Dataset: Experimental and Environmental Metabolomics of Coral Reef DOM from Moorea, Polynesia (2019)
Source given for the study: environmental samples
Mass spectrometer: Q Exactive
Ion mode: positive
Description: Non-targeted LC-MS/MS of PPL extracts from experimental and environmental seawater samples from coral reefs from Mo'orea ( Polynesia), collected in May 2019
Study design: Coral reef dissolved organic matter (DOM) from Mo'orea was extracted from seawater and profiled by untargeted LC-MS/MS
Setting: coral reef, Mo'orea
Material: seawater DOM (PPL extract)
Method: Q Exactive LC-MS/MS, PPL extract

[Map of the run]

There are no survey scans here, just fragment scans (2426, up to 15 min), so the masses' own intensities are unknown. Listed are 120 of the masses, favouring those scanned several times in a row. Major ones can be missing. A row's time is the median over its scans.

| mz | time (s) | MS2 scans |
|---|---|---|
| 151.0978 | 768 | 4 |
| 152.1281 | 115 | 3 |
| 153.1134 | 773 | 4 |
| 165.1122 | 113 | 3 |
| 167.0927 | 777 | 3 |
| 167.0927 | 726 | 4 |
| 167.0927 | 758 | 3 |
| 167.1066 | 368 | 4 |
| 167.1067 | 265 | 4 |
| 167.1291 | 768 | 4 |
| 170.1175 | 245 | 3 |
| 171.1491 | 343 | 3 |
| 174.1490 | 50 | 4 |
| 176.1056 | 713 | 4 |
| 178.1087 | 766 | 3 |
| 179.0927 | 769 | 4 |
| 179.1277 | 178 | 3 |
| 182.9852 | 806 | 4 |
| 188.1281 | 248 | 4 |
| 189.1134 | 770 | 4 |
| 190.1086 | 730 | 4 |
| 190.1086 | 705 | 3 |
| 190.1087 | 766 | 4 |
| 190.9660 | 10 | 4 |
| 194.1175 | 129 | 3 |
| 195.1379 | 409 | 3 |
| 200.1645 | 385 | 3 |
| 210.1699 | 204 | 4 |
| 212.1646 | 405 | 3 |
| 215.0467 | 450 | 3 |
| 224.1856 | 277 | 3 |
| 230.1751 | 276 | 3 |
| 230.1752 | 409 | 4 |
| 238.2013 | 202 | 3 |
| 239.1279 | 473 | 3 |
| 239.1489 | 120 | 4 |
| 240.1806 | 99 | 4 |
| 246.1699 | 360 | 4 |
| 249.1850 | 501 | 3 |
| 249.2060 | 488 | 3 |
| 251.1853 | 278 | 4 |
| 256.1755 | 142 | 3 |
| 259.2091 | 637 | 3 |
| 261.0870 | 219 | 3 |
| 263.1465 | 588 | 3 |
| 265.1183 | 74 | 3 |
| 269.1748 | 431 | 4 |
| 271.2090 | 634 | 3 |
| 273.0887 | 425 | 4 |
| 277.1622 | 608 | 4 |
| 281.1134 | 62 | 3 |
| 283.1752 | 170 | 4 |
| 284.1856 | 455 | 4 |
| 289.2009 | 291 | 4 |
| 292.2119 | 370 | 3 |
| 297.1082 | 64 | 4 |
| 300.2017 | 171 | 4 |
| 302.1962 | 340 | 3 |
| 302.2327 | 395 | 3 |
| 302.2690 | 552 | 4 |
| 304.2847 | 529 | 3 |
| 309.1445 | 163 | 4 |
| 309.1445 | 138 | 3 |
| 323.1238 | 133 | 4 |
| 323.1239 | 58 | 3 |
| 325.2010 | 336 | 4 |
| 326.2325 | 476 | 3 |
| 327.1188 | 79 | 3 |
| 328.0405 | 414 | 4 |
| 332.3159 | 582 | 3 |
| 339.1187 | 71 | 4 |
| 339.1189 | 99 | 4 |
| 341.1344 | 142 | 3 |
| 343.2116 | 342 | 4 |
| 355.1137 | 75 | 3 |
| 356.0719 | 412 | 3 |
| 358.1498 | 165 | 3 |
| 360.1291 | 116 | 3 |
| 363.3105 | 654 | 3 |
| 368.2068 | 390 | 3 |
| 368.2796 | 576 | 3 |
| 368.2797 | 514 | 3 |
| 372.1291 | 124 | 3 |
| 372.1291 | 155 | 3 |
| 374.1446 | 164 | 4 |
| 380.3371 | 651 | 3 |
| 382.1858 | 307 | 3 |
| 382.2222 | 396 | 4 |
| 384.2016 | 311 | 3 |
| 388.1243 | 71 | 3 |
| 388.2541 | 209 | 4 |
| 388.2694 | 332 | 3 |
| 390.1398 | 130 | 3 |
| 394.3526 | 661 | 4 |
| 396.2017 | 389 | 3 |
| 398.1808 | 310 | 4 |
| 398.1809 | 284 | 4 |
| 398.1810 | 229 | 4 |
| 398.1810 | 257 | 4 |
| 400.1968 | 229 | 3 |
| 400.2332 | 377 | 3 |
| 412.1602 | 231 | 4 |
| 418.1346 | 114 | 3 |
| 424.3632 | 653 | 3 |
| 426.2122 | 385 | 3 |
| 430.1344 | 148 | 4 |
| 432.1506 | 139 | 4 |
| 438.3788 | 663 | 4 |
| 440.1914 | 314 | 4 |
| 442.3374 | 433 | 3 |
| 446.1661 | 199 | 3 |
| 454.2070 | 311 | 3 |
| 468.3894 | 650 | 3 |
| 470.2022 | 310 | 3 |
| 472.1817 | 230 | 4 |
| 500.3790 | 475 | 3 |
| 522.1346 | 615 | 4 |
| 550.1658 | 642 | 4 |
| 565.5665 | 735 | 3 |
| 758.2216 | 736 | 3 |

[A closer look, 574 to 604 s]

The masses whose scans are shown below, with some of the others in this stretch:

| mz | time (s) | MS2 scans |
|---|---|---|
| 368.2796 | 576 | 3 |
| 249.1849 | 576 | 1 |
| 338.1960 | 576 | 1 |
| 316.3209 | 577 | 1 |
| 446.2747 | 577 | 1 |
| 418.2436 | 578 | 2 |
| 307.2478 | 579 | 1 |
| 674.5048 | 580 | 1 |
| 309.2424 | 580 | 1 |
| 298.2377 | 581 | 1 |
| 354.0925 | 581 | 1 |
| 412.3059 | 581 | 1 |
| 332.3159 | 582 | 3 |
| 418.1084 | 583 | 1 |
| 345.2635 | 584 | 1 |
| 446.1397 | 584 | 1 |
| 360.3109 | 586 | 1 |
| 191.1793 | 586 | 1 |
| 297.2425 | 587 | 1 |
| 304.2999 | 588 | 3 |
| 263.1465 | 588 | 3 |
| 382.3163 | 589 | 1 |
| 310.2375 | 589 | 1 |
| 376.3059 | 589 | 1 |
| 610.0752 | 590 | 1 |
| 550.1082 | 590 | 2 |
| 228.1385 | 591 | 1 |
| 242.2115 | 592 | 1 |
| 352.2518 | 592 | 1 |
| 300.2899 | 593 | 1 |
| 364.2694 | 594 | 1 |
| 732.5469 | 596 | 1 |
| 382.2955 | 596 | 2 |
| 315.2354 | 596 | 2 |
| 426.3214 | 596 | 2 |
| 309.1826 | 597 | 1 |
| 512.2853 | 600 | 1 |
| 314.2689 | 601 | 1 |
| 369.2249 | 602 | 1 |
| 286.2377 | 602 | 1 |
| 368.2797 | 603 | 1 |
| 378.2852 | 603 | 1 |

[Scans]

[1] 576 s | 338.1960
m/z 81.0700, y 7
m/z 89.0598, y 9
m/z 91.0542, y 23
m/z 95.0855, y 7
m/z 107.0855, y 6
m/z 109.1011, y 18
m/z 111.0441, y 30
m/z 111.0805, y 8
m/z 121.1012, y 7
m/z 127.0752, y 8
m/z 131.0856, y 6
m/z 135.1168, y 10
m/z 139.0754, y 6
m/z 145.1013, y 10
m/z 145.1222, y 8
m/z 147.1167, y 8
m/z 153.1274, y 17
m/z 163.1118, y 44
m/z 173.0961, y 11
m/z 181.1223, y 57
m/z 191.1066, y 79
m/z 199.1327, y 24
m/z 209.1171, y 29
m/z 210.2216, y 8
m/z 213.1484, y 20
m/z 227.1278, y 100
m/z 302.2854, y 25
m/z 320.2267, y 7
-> C18H28NO5+; most likely C18H24O5 as [M+NH4]+. No structure assigned.
Peak assignments:
227.1278 C12H19O4+
213.1484 C12H21O3+
209.1171 C12H17O3+
199.1327 C11H19O3+
191.1066 C12H15O2+
181.1223 C11H17O2+
173.0961 C12H13O+
163.1118 C11H15O+
153.1274 C10H17O+
147.1167 C11H15+
145.1222 C8H17O2+
145.1013 C11H13+
139.0754 C8H11O2+
135.1168 C10H15+
131.0856 C10H11+
127.0752 C7H11O2+
121.1012 C9H13+
111.0805 C7H11O+
111.0441 C6H7O2+
109.1011 C8H13+
107.0855 C8H11+
95.0855 C7H11+
91.0542 C7H7+
81.0700 C6H9+

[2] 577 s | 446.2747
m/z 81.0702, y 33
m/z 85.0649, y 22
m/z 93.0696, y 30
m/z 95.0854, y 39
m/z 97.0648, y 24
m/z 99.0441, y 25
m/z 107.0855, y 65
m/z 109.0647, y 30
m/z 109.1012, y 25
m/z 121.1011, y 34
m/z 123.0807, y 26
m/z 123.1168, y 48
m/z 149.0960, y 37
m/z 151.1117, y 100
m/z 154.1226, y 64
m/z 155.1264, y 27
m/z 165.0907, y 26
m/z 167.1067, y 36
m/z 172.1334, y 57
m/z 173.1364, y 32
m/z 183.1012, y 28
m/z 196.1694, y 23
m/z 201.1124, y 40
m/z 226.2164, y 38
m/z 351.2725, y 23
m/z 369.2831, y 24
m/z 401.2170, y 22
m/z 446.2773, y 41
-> Composition C22H40NO8+; not identified further.
Peak assignments:
446.2773 precursor
401.2170 C20H33O8+ (loss of C2H7N)
226.2164 C14H28NO+
201.1124 C10H17O4+
196.1694 C12H22NO+
183.1012 C10H15O3+
172.1334 C9H18NO2+
167.1067 C10H15O2+
165.0907 C10H13O2+
154.1226 C9H16NO+
151.1117 C10H15O+
149.0960 C10H13O+
123.1168 C9H15+
123.0807 C8H11O+
121.1011 C9H13+
109.1012 C8H13+
109.0647 C7H9O+
107.0855 C8H11+
99.0441 C5H7O2+
97.0648 C6H9O+
95.0854 C7H11+
93.0696 C7H9+
85.0649 C5H9O+
81.0702 C6H9+

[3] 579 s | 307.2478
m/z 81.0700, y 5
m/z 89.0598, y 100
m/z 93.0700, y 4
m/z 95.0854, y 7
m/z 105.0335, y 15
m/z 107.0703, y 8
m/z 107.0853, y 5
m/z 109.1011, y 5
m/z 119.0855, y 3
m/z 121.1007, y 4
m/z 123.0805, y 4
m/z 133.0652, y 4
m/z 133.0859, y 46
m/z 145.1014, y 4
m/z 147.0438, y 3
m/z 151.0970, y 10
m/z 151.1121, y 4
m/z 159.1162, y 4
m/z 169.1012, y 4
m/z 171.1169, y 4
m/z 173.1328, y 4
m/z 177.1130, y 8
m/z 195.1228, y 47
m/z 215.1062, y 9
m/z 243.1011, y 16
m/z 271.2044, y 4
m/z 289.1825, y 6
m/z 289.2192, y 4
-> C16H35O5+; most likely C16H34O5 as [M+H]+. No structure assigned.
Structure candidates for C16H34O5 [M+H]+, most likely first:
CCCCCCCCOCCOCCOCCOCCO, p=0.28
something else, p=0.72
Peak assignments:
195.1228 C8H19O5+
177.1130 C8H17O4+
151.0970 C6H15O4+
133.0859 C6H13O3+
123.0805 C8H11O+
109.1011 C8H13+
107.0853 C8H11+
107.0703 C4H11O3+
95.0854 C7H11+
93.0700 C7H9+
89.0598 C4H9O2+
81.0700 C6H9+

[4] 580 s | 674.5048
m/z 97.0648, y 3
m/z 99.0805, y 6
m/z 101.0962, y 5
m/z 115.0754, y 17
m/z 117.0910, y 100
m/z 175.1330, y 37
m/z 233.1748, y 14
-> [M+NH4]+ of C33H68O12, probably PPG (11), CC(O)COC(C)COC(C)COC(C)COC(C)COC(C)COC(C)COC(C)COC(C)COC(C)COC(C)CO.
Structure candidates for C33H68O12 [M+NH4]+, most likely first:
PPG (11), CC(O)COC(C)COC(C)COC(C)COC(C)COC(C)COC(C)COC(C)COC(C)COC(C)COC(C)CO, p=0.71
something else, p=0.29
Peak assignments:
233.1748 C12H25O4+
175.1330 C9H19O3+
117.0910 C6H13O2+
115.0754 C6H11O2+
101.0962 C6H13O+
99.0805 C6H11O+

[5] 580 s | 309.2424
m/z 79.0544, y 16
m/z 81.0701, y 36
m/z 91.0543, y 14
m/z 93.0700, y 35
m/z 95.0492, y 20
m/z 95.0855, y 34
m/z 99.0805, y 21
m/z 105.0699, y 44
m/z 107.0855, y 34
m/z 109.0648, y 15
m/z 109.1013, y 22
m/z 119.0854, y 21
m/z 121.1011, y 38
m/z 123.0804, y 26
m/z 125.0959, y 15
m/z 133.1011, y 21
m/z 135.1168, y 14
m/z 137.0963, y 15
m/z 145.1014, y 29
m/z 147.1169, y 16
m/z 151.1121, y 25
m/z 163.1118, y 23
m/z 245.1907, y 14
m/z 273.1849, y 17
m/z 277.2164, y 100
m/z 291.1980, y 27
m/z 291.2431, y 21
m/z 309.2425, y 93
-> Composition C19H33O3+; not identified further.
Peak assignments:
309.2425 precursor
277.2164 C18H29O2+ (loss of CH4O)
245.1907 C17H25O+
163.1118 C11H15O+
151.1121 C10H15O+
147.1169 C11H15+
145.1014 C11H13+
137.0963 C9H13O+
135.1168 C10H15+
133.1011 C10H13+
125.0959 C8H13O+
123.0804 C8H11O+
121.1011 C9H13+
119.0854 C9H11+
109.1013 C8H13+
109.0648 C7H9O+
107.0855 C8H11+
105.0699 C8H9+
99.0805 C6H11O+
95.0855 C7H11+
95.0492 C6H7O+
93.0700 C7H9+
91.0543 C7H7+
81.0701 C6H9+
79.0544 C6H7+

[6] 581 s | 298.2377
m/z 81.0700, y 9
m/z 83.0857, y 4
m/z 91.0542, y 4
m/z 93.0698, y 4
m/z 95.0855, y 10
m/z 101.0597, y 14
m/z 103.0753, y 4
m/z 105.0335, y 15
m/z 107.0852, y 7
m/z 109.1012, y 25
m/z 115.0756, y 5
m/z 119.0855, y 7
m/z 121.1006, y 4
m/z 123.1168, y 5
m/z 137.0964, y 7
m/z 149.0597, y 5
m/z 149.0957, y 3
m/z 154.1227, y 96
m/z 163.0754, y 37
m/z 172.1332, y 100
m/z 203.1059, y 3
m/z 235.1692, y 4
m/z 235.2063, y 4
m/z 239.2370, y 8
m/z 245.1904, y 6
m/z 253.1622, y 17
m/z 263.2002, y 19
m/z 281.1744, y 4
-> Composition C17H32NO3+; not identified further.
Peak assignments:
263.2002 C17H27O2+ (loss of H2O + NH3)
245.1904 C17H25O+ (loss of 2 H2O + NH3)
239.2370 C16H31O+ (loss of CHNO2)
235.1692 C15H23O2+
172.1332 C9H18NO2+
163.0754 C10H11O2+
154.1227 C9H16NO+
149.0597 C9H9O2+
137.0964 C9H13O+
123.1168 C9H15+
121.1006 C9H13+
119.0855 C9H11+
115.0756 C6H11O2+
109.1012 C8H13+
107.0852 C8H11+
105.0335 C7H5O+
101.0597 C5H9O2+
95.0855 C7H11+
81.0700 C6H9+

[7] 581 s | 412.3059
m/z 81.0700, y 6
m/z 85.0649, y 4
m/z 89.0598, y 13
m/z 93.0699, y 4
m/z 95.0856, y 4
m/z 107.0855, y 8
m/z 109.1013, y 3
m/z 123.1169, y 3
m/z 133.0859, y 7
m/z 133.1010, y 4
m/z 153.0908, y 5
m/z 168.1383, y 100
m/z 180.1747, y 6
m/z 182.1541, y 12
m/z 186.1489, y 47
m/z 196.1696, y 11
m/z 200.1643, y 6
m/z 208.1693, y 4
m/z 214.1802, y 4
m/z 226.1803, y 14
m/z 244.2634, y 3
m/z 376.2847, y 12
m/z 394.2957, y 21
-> C23H42NO5+; most likely C23H41NO5 as [M+H]+. No structure assigned.
Peak assignments:
394.2957 C23H40NO4+ (loss of H2O)
376.2847 C23H38NO3+ (loss of 2 H2O)
226.1803 C13H24NO2+
214.1802 C12H24NO2+
200.1643 C11H22NO2+
196.1696 C12H22NO+
186.1489 C10H20NO2+
182.1541 C11H20NO+
180.1747 C12H22N+
168.1383 C10H18NO+
153.0908 C9H13O2+
133.1010 C10H13+
107.0855 C8H11+
85.0649 C5H9O+
81.0700 C6H9+

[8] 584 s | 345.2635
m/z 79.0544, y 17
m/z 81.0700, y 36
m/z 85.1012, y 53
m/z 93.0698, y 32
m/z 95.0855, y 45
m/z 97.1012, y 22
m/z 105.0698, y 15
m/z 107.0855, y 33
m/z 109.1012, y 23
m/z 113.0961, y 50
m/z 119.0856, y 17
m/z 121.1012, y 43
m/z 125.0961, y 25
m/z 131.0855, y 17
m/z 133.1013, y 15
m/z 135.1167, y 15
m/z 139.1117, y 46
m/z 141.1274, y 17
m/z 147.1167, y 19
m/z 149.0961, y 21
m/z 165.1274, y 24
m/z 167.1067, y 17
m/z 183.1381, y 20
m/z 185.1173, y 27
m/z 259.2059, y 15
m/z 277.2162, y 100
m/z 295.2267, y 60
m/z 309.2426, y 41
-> A weak lead: FA 18:1;O3 methyl ester, C19H36O5, [M+H]+.
Peak assignments:
309.2426 C19H33O3+ (loss of 2 H2O)
295.2267 C18H31O3+
277.2162 C18H29O2+
259.2059 C18H27O+
185.1173 C10H17O3+
183.1381 C11H19O2+
167.1067 C10H15O2+
165.1274 C11H17O+
149.0961 C10H13O+
147.1167 C11H15+
141.1274 C9H17O+
139.1117 C9H15O+
135.1167 C10H15+
133.1013 C10H13+
131.0855 C10H11+
125.0961 C8H13O+
121.1012 C9H13+
119.0856 C9H11+
113.0961 C7H13O+
109.1012 C8H13+
107.0855 C8H11+
105.0698 C8H9+
97.1012 C7H13+
95.0855 C7H11+
93.0698 C7H9+
85.1012 C6H13+
81.0700 C6H9+
79.0544 C6H7+

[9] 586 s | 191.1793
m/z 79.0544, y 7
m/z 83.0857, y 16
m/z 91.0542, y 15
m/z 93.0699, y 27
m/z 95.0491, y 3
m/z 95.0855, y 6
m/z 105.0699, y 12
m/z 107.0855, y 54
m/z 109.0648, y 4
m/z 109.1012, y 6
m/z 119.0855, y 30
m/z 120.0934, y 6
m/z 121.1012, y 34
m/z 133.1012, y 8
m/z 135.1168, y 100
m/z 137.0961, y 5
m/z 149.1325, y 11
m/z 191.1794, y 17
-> Composition C14H23+; not identified further.
Peak assignments:
191.1794 precursor
149.1325 C11H17+ (loss of C3H6)
135.1168 C10H15+ (loss of C4H8)
133.1012 C10H13+ (loss of C4H10)
121.1012 C9H13+ (loss of C5H10)
119.0855 C9H11+ (loss of C5H12)
109.1012 C8H13+ (loss of C6H10)
107.0855 C8H11+ (loss of C6H12)
105.0699 C8H9+ (loss of C6H14)
95.0855 C7H11+ (loss of C7H12)
93.0699 C7H9+ (loss of C7H14)
91.0542 C7H7+
83.0857 C6H11+
79.0544 C6H7+

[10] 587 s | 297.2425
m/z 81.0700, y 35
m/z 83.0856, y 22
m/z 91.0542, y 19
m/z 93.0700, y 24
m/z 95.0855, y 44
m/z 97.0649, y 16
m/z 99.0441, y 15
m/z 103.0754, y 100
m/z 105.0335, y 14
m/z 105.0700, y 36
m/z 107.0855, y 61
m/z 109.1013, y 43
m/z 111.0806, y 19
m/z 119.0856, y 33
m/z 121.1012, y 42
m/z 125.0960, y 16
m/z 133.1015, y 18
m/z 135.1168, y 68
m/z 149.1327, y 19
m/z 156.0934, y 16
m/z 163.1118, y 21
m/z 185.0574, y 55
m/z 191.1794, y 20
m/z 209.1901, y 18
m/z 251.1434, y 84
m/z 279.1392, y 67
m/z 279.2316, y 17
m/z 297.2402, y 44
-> Composition C18H33O3+; not identified further.
Peak assignments:
297.2402 precursor
279.2316 C18H31O2+ (loss of H2O)
209.1901 C14H25O+ (loss of C4H8O2)
191.1794 C14H23+
163.1118 C11H15O+
149.1327 C11H17+
135.1168 C10H15+
133.1015 C10H13+
125.0960 C8H13O+
121.1012 C9H13+
119.0856 C9H11+
111.0806 C7H11O+
109.1013 C8H13+
107.0855 C8H11+
105.0700 C8H9+
105.0335 C7H5O+
103.0754 C5H11O2+
99.0441 C5H7O2+
97.0649 C6H9O+
95.0855 C7H11+
93.0700 C7H9+
91.0542 C7H7+
83.0856 C6H11+
81.0700 C6H9+

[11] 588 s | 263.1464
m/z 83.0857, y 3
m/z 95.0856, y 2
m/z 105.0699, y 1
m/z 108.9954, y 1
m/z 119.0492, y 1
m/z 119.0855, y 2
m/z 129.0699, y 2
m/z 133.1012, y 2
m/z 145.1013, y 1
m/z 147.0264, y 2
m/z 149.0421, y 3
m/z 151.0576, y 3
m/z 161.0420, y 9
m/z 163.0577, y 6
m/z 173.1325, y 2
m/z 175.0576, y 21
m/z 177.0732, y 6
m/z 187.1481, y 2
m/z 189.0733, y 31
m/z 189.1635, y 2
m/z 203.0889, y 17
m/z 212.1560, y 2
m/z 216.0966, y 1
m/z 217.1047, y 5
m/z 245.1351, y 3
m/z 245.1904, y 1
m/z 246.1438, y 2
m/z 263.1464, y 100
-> C16H23OS+; most likely C16H22OS as [M+H]+. No structure assigned.
Structure candidates for C16H22OS [M+H]+, most likely first:
CC1(C)CCCC2(C)c3ccccc3S(=O)CC12 (in silico), p=0.11
something else, p=0.89
Peak assignments:
263.1464 precursor
245.1351 C16H21S+ (loss of H2O)
217.1047 C14H17S+ (loss of C2H6O)
203.0889 C13H15S+ (loss of C3H8O)
189.1635 C14H21+ (loss of C2H2OS)
189.0733 C12H13S+ (loss of C4H10O)
187.1481 C14H19+ (loss of C2H4OS)
177.0732 C11H13S+ (loss of C5H10O)
175.0576 C11H11S+ (loss of C5H12O)
173.1325 C13H17+ (loss of C3H6OS)
163.0577 C10H11S+
161.0420 C10H9S+
151.0576 C9H11S+
149.0421 C9H9S+
147.0264 C9H7S+
145.1013 C11H13+
133.1012 C10H13+
129.0699 C10H9+
119.0855 C9H11+
119.0492 C8H7O+
105.0699 C8H9+
95.0856 C7H11+
83.0857 C6H11+

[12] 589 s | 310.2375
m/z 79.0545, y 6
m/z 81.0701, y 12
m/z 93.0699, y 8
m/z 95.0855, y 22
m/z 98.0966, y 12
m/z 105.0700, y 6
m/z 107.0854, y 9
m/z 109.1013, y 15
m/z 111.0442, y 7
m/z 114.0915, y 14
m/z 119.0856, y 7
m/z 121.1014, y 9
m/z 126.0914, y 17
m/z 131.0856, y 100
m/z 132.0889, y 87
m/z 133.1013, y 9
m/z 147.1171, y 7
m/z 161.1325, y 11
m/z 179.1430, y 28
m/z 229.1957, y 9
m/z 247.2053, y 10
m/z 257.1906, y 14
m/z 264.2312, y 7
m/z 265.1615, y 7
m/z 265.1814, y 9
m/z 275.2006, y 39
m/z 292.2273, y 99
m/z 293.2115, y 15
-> Composition C18H32NO3+; not identified further.
Peak assignments:
293.2115 C18H29O3+ (loss of NH3)
292.2273 C18H30NO2+ (loss of H2O)
275.2006 C18H27O2+ (loss of H2O + NH3)
257.1906 C18H25O+ (loss of 2 H2O + NH3)
247.2053 C17H27O+ (loss of CH5NO2)
229.1957 C17H25+
179.1430 C12H19O+
161.1325 C12H17+
147.1171 C11H15+
133.1013 C10H13+
131.0856 C10H11+
126.0914 C7H12NO+
121.1014 C9H13+
119.0856 C9H11+
114.0915 C6H12NO+
111.0442 C6H7O2+
109.1013 C8H13+
107.0854 C8H11+
105.0700 C8H9+
98.0966 C6H12N+
95.0855 C7H11+
93.0699 C7H9+
81.0701 C6H9+
79.0545 C6H7+

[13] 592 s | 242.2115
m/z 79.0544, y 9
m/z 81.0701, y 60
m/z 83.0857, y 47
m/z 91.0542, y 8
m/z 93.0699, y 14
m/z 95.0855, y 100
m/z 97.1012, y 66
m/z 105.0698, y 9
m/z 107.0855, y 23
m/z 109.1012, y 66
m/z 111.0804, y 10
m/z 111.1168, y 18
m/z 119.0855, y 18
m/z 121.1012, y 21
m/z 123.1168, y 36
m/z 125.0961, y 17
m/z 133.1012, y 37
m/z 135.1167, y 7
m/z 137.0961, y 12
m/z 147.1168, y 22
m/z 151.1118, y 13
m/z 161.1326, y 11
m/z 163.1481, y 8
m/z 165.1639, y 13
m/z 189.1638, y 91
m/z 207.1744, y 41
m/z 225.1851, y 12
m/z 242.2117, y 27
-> Composition C14H28NO2+; not identified further.
Peak assignments:
242.2117 precursor
225.1851 C14H25O2+ (loss of NH3)
207.1744 C14H23O+ (loss of H2O + NH3)
189.1638 C14H21+ (loss of 2 H2O + NH3)
165.1639 C12H21+ (loss of C2H7NO2)
163.1481 C12H19+
161.1326 C12H17+
147.1168 C11H15+
133.1012 C10H13+
125.0961 C8H13O+
123.1168 C9H15+
121.1012 C9H13+
119.0855 C9H11+
111.1168 C8H15+
111.0804 C7H11O+
109.1012 C8H13+
107.0855 C8H11+
105.0698 C8H9+
97.1012 C7H13+
95.0855 C7H11+
93.0699 C7H9+
91.0542 C7H7+
83.0857 C6H11+
81.0701 C6H9+
79.0544 C6H7+

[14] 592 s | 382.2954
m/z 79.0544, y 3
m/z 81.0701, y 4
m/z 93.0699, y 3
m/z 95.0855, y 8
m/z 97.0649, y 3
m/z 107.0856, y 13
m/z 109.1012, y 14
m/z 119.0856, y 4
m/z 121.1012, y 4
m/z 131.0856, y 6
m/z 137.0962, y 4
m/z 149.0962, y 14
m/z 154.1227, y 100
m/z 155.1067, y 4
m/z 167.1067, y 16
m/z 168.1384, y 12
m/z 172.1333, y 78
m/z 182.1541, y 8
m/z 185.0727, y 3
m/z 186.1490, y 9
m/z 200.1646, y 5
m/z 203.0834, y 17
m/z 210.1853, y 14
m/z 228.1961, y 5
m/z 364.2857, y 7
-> Composition C22H40NO4+; not identified further.
Peak assignments:
364.2857 C22H38NO3+ (loss of H2O)
228.1961 C13H26NO2+
210.1853 C13H24NO+
200.1646 C11H22NO2+
186.1490 C10H20NO2+
182.1541 C11H20NO+
172.1333 C9H18NO2+
168.1384 C10H18NO+
167.1067 C10H15O2+
155.1067 C9H15O2+
154.1227 C9H16NO+
149.0962 C10H13O+
131.0856 C10H11+
121.1012 C9H13+
109.1012 C8H13+
107.0856 C8H11+
95.0855 C7H11+
81.0701 C6H9+

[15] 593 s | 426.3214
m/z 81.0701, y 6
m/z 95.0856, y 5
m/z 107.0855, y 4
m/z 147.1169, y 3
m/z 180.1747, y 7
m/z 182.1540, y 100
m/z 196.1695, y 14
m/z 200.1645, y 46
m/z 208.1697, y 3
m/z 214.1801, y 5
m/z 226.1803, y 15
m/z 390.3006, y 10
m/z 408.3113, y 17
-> Composition C24H44NO5+; not identified further.
Peak assignments:
408.3113 C24H42NO4+ (loss of H2O)
390.3006 C24H40NO3+ (loss of 2 H2O)
226.1803 C13H24NO2+
214.1801 C12H24NO2+
200.1645 C11H22NO2+
196.1695 C12H22NO+
182.1540 C11H20NO+
180.1747 C12H22N+
95.0856 C7H11+
81.0701 C6H9+

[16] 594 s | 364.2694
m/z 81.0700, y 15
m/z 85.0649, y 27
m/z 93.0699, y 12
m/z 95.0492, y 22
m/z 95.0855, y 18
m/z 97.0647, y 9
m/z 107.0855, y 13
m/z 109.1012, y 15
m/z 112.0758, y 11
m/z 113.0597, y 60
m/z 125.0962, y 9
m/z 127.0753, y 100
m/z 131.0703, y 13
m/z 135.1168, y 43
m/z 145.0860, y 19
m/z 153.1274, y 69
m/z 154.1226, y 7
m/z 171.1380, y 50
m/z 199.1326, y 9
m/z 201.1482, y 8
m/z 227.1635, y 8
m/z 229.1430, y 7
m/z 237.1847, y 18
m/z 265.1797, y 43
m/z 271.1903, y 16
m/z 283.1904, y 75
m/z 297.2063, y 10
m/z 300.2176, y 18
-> C18H38NO6+; most likely C18H34O6 as [M+NH4]+. No structure assigned.
Peak assignments:
300.2176 C16H30NO4+
297.2063 C17H29O4+
283.1904 C16H27O4+
271.1903 C15H27O4+
265.1797 C16H25O3+
237.1847 C15H25O2+
201.1482 C11H21O3+
199.1326 C11H19O3+
171.1380 C10H19O2+
154.1226 C9H16NO+
153.1274 C10H17O+
145.0860 C7H13O3+
135.1168 C10H15+
131.0703 C6H11O3+
127.0753 C7H11O2+
125.0962 C8H13O+
113.0597 C6H9O2+
109.1012 C8H13+
107.0855 C8H11+
97.0647 C6H9O+
95.0855 C7H11+
95.0492 C6H7O+
93.0699 C7H9+
85.0649 C5H9O+
81.0700 C6H9+

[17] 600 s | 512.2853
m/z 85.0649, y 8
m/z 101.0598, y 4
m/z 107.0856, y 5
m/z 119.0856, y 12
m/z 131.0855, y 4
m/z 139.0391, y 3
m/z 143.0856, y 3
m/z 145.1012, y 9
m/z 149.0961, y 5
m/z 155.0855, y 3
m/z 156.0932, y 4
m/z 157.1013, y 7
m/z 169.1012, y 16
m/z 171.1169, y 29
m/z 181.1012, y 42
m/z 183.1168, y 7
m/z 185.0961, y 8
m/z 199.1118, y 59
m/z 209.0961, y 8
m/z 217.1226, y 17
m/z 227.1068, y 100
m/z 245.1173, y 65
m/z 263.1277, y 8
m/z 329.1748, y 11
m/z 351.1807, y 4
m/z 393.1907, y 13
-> C26H42NO9+; most likely C26H38O9 as [M+NH4]+. No structure assigned.
Peak assignments:
393.1907 C21H29O7+
263.1277 C15H19O4+
245.1173 C15H17O3+
227.1068 C15H15O2+
217.1226 C14H17O2+
209.0961 C15H13O+
199.1118 C14H15O+
185.0961 C13H13O+
183.1168 C14H15+
181.1012 C14H13+
171.1169 C13H15+
169.1012 C13H13+
157.1013 C12H13+
149.0961 C10H13O+
145.1012 C11H13+
119.0856 C9H11+
107.0856 C8H11+
85.0649 C5H9O+

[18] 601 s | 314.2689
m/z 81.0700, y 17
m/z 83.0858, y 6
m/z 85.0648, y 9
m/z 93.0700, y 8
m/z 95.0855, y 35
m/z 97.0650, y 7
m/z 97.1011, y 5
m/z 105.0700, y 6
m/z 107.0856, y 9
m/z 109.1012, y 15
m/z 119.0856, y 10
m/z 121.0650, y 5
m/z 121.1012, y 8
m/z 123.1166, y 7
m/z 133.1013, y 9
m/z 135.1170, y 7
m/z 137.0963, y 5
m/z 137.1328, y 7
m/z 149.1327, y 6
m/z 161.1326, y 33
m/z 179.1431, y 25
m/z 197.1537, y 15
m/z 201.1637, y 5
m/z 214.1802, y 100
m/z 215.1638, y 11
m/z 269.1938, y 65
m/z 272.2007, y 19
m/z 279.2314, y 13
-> Composition C18H36NO3+; not identified further.
Peak assignments:
279.2314 C18H31O2+ (loss of H2O + NH3)
215.1638 C12H23O3+ (loss of C6H13N)
214.1802 C12H24NO2+
201.1637 C15H21+
197.1537 C12H21O2+
161.1326 C12H17+
149.1327 C11H17+
137.1328 C10H17+
137.0963 C9H13O+
135.1170 C10H15+
133.1013 C10H13+
123.1166 C9H15+
121.1012 C9H13+
121.0650 C8H9O+
119.0856 C9H11+
109.1012 C8H13+
107.0856 C8H11+
105.0700 C8H9+
97.1011 C7H13+
97.0650 C6H9O+
95.0855 C7H11+
93.0700 C7H9+
85.0648 C5H9O+
83.0858 C6H11+
81.0700 C6H9+

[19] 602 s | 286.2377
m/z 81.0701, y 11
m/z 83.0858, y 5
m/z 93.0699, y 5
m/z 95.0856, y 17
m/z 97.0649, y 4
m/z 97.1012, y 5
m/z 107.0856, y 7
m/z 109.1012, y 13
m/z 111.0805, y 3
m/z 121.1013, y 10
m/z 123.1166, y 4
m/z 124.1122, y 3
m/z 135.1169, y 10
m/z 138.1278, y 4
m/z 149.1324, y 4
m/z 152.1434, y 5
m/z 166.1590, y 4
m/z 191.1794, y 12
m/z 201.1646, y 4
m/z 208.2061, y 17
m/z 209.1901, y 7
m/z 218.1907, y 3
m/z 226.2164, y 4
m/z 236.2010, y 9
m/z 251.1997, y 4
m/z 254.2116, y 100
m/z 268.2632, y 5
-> Composition C16H32NO3+; not identified further.
Peak assignments:
254.2116 C15H28NO2+ (loss of CH4O)
236.2010 C15H26NO+
209.1901 C14H25O+ (loss of C2H7NO2)
208.2061 C14H26N+ (loss of C2H6O3)
201.1646 C15H21+
191.1794 C14H23+
152.1434 C10H18N+
149.1324 C11H17+
138.1278 C9H16N+
135.1169 C10H15+
123.1166 C9H15+
121.1013 C9H13+
109.1012 C8H13+
107.0856 C8H11+
97.1012 C7H13+
95.0856 C7H11+
93.0699 C7H9+
83.0858 C6H11+
81.0701 C6H9+

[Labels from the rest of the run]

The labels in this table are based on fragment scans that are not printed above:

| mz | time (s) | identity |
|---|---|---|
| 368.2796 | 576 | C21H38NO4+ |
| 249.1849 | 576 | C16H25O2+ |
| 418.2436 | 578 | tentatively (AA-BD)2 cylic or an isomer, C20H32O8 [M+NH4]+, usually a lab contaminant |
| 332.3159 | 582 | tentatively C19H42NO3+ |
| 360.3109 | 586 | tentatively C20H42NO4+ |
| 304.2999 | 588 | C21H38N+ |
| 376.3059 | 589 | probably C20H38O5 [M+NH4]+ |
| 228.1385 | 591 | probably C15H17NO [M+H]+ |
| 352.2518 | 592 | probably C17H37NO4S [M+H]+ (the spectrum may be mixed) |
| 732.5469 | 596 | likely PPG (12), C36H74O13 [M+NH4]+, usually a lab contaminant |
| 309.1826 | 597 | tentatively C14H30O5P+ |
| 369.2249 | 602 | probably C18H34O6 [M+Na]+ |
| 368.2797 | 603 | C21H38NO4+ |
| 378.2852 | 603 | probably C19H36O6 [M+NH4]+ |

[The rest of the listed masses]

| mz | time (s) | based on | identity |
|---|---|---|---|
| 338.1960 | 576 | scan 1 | probably C18H24O5 [M+NH4]+ |
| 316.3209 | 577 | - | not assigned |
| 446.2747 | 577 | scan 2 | C22H40NO8+ |
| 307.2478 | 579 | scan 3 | probably C16H34O5 [M+H]+ |
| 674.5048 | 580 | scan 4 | likely PPG (11), C33H68O12 [M+NH4]+, usually a lab contaminant |
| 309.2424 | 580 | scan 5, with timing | probably [M+H-2H2O]+ of the molecule that gives 345.2635 (tentatively FA 18:1;O3 methyl ester) |
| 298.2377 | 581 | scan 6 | C17H32NO3+ |
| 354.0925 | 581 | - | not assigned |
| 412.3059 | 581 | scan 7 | probably C23H41NO5 [M+H]+ |
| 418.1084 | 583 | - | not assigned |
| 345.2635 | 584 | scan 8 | tentatively FA 18:1;O3 methyl ester, C19H36O5 [M+H]+ |
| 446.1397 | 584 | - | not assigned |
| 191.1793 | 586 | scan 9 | C14H23+ |
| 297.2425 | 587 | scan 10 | C18H33O3+ |
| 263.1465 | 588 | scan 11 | probably C16H22OS [M+H]+ |
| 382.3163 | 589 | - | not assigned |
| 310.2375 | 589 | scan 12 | C18H32NO3+ |
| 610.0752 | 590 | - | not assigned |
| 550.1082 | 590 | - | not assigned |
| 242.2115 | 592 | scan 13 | C14H28NO2+ |
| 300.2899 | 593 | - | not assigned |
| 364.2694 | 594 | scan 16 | probably C18H34O6 [M+NH4]+ |
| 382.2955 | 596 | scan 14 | C22H40NO4+ |
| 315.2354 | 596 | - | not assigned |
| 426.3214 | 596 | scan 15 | C24H44NO5+ |
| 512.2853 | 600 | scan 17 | probably C26H38O9 [M+NH4]+ |
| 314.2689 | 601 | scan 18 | C18H36NO3+ |
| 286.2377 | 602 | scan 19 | C16H32NO3+ |

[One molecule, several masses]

- At 584 s, 2 masses probably come from one molecule, tentatively FA 18:1;O3 methyl ester (C19H36O5): 345.2635 [M+H]+ and 309.2424 [M+H-2H2O]+.